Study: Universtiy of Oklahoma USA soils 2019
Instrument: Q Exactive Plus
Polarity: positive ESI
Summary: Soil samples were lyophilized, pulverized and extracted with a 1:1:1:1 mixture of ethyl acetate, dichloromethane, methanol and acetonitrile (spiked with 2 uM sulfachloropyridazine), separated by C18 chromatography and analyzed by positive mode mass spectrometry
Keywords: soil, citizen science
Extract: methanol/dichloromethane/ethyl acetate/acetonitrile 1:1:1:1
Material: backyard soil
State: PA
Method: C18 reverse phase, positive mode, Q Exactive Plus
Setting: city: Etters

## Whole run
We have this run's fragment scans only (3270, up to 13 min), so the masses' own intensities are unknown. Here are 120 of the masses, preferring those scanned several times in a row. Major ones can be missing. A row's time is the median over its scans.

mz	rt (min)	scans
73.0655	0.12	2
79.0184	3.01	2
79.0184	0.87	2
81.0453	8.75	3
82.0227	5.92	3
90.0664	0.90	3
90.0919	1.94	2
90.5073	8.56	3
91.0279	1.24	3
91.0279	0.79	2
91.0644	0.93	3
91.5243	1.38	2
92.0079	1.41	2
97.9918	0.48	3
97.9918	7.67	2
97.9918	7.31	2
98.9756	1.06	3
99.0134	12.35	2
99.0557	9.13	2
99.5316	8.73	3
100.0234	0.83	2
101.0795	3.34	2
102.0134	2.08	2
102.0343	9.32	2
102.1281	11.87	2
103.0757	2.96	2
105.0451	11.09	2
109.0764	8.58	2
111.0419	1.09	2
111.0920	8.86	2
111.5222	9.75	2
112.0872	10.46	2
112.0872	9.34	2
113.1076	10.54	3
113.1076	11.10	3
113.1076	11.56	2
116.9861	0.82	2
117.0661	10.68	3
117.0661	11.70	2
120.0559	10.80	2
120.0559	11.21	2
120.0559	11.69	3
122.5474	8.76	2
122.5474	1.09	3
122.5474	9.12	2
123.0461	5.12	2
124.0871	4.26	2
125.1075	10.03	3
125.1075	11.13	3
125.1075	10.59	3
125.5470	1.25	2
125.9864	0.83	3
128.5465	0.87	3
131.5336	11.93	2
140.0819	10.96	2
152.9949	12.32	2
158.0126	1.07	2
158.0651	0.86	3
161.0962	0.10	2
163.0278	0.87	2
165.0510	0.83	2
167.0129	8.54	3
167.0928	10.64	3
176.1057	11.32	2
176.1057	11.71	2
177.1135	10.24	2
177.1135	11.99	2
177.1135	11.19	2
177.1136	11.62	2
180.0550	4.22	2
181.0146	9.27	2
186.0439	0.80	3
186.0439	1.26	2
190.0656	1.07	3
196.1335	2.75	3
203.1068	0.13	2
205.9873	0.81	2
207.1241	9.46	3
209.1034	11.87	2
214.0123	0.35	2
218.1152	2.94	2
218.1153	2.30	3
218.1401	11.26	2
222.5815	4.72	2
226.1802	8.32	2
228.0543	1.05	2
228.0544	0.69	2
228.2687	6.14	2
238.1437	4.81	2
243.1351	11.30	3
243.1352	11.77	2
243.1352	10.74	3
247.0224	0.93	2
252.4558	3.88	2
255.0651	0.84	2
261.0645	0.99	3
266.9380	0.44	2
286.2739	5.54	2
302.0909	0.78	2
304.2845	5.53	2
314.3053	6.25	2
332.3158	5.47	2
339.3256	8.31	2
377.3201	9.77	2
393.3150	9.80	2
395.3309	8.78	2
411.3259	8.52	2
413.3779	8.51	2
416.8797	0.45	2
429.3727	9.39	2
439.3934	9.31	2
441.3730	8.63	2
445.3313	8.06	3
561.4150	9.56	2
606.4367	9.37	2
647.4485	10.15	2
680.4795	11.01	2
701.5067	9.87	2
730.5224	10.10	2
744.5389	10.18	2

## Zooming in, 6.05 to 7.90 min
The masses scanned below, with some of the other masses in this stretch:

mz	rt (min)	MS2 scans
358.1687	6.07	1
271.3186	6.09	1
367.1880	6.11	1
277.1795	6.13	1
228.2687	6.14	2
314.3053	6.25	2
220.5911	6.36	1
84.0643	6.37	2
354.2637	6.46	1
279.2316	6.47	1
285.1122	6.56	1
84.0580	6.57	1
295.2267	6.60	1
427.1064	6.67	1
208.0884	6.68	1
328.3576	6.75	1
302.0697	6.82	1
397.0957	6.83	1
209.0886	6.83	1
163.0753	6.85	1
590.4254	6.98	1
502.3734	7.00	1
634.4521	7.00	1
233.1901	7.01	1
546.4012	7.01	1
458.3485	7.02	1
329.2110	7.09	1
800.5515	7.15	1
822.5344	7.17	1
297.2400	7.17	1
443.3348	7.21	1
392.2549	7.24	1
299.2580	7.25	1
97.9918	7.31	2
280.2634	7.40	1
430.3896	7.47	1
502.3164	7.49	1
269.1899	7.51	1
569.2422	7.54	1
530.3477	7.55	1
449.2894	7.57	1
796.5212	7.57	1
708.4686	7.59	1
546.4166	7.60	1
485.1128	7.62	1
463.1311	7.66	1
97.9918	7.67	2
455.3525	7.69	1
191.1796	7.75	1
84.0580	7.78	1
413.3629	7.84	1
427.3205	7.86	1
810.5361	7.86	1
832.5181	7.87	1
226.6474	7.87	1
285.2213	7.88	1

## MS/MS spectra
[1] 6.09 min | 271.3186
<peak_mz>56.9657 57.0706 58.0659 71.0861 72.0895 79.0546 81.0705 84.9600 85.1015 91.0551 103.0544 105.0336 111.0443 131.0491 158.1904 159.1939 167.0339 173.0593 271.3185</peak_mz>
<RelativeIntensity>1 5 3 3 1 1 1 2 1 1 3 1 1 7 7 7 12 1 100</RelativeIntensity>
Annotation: Low-mass fragments fit 71.0861 C5H11+, 58.0659 C3H8N+, 57.0706 C4H9+. No confident formula. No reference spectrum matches.

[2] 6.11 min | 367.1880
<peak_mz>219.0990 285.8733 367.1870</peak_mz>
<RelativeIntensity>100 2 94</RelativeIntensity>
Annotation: Best ion formula, uncertain: C21H28NaO4+.

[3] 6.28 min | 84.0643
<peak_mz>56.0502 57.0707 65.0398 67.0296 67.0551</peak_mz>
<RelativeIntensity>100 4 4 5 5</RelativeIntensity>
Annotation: No confident formula. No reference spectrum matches.

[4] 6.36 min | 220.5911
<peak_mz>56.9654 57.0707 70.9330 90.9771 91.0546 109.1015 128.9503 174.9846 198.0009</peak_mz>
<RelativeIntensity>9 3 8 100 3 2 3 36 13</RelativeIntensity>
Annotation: Likely inorganic or metal-containing ion.

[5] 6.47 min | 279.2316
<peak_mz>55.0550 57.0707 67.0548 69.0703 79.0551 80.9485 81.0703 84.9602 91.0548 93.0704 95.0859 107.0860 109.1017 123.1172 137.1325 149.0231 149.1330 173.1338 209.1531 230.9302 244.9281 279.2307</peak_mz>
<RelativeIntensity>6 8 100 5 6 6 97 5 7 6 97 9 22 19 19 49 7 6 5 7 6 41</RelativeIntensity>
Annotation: Ion formula C18H31O2+; adduct and structure open. Class: Fatty Acyls.

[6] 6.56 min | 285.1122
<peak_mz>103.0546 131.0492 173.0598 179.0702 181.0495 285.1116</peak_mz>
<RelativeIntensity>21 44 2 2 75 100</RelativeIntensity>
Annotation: Fragments: 181.0495 C9H9O4+, 131.0492 C9H7O+. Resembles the [M+H]+ spectrum of Pinocembrin (O=C1CC(c2ccccc2)Oc2cc(O)cc(O)c21, m/z 257.0808); the precursor differs by +C2H4. Formula C17H16O4, [M+H]+.

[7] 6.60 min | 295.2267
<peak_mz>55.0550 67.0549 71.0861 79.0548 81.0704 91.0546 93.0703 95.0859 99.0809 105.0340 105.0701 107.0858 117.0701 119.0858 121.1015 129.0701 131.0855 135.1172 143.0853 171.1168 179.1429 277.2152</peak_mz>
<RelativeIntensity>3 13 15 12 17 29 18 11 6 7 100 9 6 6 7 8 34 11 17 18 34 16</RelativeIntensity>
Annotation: Fragments: 179.1429 C12H19O+, 131.0855 C10H11+, 105.0701 C8H9+, 93.0703 C7H9+, 91.0546 C7H7+, 81.0704 C6H9+. Ion formula C18H31O3+; adduct and structure open.

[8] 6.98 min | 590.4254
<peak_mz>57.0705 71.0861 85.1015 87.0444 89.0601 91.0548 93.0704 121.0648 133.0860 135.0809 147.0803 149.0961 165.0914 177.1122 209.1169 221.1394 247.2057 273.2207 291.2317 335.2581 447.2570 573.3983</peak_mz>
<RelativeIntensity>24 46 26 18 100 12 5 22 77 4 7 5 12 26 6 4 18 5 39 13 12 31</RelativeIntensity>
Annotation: Precursor loses NH3 to 573.3983. Tentatively CCCCCCCCCc1ccc(OCCOCCOCCOCCOCCOCCOCCOCCO)cc1 or a related isomer (C31H56O9, [M+NH4]+). Class: Phenol ethers.
Chance of each structure for C31H56O9 [M+NH4]+:
CCCCCCCCCc1ccc(OCCOCCOCCOCCOCCOCCOCCOCCO)cc1 0.42
CCCCCCC(C)(C)c1ccc(OCCOCCOCCOCCOCCOCCOCCOCCO)cc1 0.07
CCC(C)CCC(CC)c1ccc(OCCOCCOCCOCCOCCOCCOCCOCCO)cc1 0.03
none of these 0.48

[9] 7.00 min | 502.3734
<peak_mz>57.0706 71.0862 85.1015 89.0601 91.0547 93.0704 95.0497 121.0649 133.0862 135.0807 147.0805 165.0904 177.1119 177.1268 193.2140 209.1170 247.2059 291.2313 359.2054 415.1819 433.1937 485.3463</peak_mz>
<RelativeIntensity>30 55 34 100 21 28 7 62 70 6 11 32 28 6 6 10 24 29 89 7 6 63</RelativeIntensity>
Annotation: Precursor loses NH3 to 485.3463. Ion C27H52NO7+, likely [M+NH4]+ of C27H48O7; structure open. Class: Benzene and substituted derivatives.
Chance of each structure for C27H48O7 [M+NH4]+:
CCCCCCC(C)(C)c1ccc(OCCOCCOCCOCCOCCOCCO)cc1 0.21
CCCCCCCCCc1ccc(OCCOCCOCCOCCOCCOCCO)cc1 0.14
none of these 0.65

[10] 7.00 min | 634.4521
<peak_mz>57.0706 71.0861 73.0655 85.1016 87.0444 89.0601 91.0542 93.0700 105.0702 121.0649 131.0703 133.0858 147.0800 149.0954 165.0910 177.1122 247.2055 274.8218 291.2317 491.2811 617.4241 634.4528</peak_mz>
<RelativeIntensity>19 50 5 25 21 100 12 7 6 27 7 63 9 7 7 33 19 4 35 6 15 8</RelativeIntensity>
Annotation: Level 2: Nonoxynol-9 | C33H60O10 | [M+NH4]+ | C(COCCOCCOCCO)OCCOCCOCCOCCOCCOc1ccc(CCCCCCCCC)cc1. Compound class: Benzenoids / Phenol ethers.

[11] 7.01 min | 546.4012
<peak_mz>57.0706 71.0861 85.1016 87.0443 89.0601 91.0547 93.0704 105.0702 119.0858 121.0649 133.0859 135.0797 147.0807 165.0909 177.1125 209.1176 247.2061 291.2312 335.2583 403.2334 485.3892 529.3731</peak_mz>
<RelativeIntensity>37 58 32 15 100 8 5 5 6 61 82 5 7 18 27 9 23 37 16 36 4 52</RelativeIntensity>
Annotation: Assigned product ions: 529.3731 C29H53O8+, 291.2312 C19H31O2+, 121.0649 C8H9O+, 71.0861 C5H11+. [M+NH4]+ of C29H52O8; best candidate, uncertain: CCCCCCCCCc1ccc(OCCOCCOCCOCCOCCOCCOCCO)cc1. Class: Phenol ethers.
Chance of each structure for C29H52O8 [M+NH4]+:
CCCCCCCCCc1ccc(OCCOCCOCCOCCOCCOCCOCCO)cc1 0.55
CCCCCCC(C)(C)c1ccc(OCCOCCOCCOCCOCCOCCOCCO)cc1 0.09
CCC(C)CCC(CC)c1ccc(OCCOCCOCCOCCOCCOCCOCCO)cc1 0.04
none of these 0.32

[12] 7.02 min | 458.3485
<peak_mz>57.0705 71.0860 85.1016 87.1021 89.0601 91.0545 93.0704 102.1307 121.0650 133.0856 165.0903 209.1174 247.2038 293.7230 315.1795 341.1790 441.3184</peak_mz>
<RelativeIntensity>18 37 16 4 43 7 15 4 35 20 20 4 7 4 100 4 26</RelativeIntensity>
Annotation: Fragments: 315.1795 C16H27O6+, 121.0650 C8H9O+, 93.0704 C7H9+, 85.1016 C6H13+, 71.0860 C5H11+, 57.0705 C4H9+. Tentatively CCCCCCC(C)(C)c1ccc(OCCOCCOCCOCCOCCO)cc1 or a related isomer (C25H44O6, [M+NH4]+). Class: Benzene and substituted derivatives.
Chance of each structure for C25H44O6 [M+NH4]+:
CCCCCCC(C)(C)c1ccc(OCCOCCOCCOCCOCCO)cc1 0.40
CCCCCCCCCc1ccc(OCCOCCOCCOCCOCCO)cc1 0.12
CCC(C)CCC(CC)c1ccc(OCCOCCOCCOCCOCCO)cc1 0.03
none of these 0.45

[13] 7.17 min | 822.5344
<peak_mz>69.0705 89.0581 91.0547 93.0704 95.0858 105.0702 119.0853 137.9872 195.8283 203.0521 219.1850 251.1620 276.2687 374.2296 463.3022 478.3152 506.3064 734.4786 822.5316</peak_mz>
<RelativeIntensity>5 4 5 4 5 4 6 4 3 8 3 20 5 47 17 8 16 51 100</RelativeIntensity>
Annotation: Low-mass fragments fit 119.0853 C9H11+, 105.0702 C8H9+, 95.0858 C7H11+, 91.0547 C7H7+, 69.0705 C5H9+. No confident formula. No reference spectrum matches.

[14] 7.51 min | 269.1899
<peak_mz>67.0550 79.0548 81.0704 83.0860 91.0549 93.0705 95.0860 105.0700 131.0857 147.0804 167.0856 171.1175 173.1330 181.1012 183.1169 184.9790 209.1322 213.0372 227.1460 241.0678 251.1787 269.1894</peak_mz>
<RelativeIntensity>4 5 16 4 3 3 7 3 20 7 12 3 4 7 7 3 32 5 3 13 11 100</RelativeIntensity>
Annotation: Ion formula C19H25O+; adduct and structure open.

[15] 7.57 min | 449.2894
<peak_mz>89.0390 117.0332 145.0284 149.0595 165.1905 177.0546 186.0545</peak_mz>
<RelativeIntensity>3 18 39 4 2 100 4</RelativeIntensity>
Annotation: Ion C26H41O6+, likely [M+H]+ of C26H40O6; structure open. Class: Cinnamic acids and derivatives.
Chance of each structure for C26H40O6 [M+H]+:
16-feruloyloxypalmitic acid, COc1cc(C=CC(=O)OCCCCCCCCCCCCCCCC(=O)O)ccc1O 0.48
COC(=O)CCCCCCCCCCCCCCOC(=O)C=Cc1ccc(O)c(OC)c1 (in silico) 0.03
none of these 0.49

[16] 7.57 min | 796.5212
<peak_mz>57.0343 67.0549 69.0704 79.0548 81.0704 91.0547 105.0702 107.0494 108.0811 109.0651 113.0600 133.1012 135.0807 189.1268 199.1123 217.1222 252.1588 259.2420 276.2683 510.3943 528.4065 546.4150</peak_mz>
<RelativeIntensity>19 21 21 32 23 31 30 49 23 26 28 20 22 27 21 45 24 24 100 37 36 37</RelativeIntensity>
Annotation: Low-mass fragments fit 113.0600 C6H9O2+, 107.0494 C7H7O+, 105.0702 C8H9+, 91.0547 C7H7+, 79.0548 C6H7+. Possible markers: 91.0547 (benzyl or tropylium). No confident formula. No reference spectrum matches.

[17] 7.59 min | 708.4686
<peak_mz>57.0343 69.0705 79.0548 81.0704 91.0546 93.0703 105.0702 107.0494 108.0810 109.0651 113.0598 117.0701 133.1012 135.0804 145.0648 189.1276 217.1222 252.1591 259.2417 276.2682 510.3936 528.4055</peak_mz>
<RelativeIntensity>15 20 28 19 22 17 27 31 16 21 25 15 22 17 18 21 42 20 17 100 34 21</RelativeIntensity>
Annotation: Precursor loses C6H12O6 to 528.4055. Assigned ions: 510.3936 C33H52NO3+, 276.2682 C19H34N+, 217.1222 C14H17O2+, 107.0494 C7H7O+, 105.0702 C8H9+, 79.0548 C6H7+. Best ion formula, uncertain: C39H66NO10+.

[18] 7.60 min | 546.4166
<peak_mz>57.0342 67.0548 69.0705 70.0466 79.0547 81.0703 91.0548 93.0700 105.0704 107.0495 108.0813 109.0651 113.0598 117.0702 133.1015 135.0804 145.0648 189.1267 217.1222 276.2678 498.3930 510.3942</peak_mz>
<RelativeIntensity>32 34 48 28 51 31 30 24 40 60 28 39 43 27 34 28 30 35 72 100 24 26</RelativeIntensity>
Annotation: Fragment formulas: 217.1222 C14H17O2+, 107.0495 C7H7O+, 79.0547 C6H7+. Ion C33H56NO5+, likely [M+H]+ of C33H55NO5; structure open.

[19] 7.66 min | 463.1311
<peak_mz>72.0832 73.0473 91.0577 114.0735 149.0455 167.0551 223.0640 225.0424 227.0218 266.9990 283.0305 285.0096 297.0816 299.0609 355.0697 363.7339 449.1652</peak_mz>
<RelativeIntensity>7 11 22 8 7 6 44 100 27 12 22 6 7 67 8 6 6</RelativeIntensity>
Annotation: Likely siloxane background ion.

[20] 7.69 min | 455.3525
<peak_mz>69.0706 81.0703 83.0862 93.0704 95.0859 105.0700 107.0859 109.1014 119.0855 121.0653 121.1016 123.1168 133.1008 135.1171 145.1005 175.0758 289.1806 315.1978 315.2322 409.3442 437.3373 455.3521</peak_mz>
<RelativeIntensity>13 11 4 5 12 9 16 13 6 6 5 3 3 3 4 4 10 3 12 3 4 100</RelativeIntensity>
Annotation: Fragment formulas: 315.2322 C21H31O2+, 109.1014 C8H13+, 107.0859 C8H11+, 69.0706 C5H9+. Ion formula C30H47O3+; adduct and structure open.

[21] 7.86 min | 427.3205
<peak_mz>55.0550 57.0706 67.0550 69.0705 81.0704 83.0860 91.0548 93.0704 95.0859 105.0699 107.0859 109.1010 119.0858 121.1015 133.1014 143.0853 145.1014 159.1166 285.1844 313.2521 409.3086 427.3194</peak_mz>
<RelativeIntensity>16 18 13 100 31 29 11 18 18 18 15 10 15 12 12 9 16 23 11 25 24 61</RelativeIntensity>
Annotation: Fragments: 159.1166 C12H15+, 95.0859 C7H11+, 83.0860 C6H11+, 81.0704 C6H9+, 69.0705 C5H9+, 57.0706 C4H9+. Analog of Ergosterol peroxide (CC(C)C(C)C=CC(C)C1CCC2C1(C)CCC1C23C=CC2(CC(O)CCC12C)OO3); mass difference -2.0157, -H2. Ion C28H43O3+, neutral C28H42O3. The link is tentative.

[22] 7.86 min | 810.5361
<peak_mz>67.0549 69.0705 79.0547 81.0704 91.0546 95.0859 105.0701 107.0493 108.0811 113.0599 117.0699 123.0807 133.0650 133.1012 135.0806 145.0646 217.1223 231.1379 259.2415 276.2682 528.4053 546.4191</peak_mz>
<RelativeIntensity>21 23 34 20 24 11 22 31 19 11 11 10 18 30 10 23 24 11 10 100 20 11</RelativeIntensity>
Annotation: Low-mass fragments fit 133.1012 C10H13+, 107.0493 C7H7O+, 91.0546 C7H7+, 79.0547 C6H7+, 69.0705 C5H9+. Possible markers: 91.0546 (benzyl or tropylium). No confident formula. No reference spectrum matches.

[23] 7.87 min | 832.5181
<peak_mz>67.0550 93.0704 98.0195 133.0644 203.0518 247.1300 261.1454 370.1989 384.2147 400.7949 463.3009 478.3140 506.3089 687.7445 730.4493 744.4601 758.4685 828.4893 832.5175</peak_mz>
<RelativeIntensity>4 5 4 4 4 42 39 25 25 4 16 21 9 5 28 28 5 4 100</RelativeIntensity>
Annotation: Low-mass fragments fit 93.0704 C7H9+, 67.0550 C5H7+. No confident formula. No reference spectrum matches.

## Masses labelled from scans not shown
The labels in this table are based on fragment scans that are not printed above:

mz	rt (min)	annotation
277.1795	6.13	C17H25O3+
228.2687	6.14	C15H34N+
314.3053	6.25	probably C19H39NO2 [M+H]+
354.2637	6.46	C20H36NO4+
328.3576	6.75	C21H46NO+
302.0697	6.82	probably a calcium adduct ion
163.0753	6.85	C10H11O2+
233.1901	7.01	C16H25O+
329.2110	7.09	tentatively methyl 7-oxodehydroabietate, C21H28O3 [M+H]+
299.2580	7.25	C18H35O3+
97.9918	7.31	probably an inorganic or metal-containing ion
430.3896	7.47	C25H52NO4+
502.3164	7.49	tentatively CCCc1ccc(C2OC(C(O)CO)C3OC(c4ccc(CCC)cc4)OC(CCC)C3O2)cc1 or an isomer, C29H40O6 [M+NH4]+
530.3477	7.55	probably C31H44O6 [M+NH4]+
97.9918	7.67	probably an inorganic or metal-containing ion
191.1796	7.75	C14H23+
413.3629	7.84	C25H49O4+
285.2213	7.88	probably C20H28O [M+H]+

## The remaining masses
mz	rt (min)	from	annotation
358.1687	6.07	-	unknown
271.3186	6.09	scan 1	unknown
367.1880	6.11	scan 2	tentatively C21H28NaO4+
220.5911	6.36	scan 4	probably an inorganic or metal-containing ion
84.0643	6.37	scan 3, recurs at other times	unknown (perhaps background, or a peak's tail)
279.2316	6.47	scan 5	C18H31O2+
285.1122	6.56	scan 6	probably C17H16O4 [M+H]+
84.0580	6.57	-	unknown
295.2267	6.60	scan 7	C18H31O3+
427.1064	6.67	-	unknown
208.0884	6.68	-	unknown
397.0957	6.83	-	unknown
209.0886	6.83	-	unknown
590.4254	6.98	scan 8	tentatively CCCCCCCCCc1ccc(OCCOCCOCCOCCOCCOCCOCCOCCO)cc1 or an isomer, C31H56O9 [M+NH4]+, usually a lab contaminant
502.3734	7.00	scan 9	probably C27H48O7 [M+NH4]+, in a PEG-type series, so probably a contaminant
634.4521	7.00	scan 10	putatively Nonoxynol-9, C33H60O10 [M+NH4]+, usually a lab contaminant
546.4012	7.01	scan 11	tentatively CCCCCCCCCc1ccc(OCCOCCOCCOCCOCCOCCOCCO)cc1, C29H52O8 [M+NH4]+, usually a lab contaminant
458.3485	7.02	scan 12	tentatively CCCCCCC(C)(C)c1ccc(OCCOCCOCCOCCOCCO)cc1 or an isomer, C25H44O6 [M+NH4]+, usually a lab contaminant
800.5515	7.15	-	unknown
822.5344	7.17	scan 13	unknown
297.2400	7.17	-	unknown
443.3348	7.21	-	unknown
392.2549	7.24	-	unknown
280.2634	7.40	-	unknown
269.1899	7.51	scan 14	C19H25O+
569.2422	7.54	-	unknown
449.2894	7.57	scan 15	probably C26H40O6 [M+H]+
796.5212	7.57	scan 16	unknown
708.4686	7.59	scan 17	tentatively C39H66NO10+
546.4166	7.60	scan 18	probably C33H55NO5 [M+H]+
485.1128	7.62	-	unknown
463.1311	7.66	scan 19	probably a siloxane background ion
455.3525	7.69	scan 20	C30H47O3+
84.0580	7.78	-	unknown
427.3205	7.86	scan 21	C28H43O3+
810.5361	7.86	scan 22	unknown
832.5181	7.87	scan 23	unknown
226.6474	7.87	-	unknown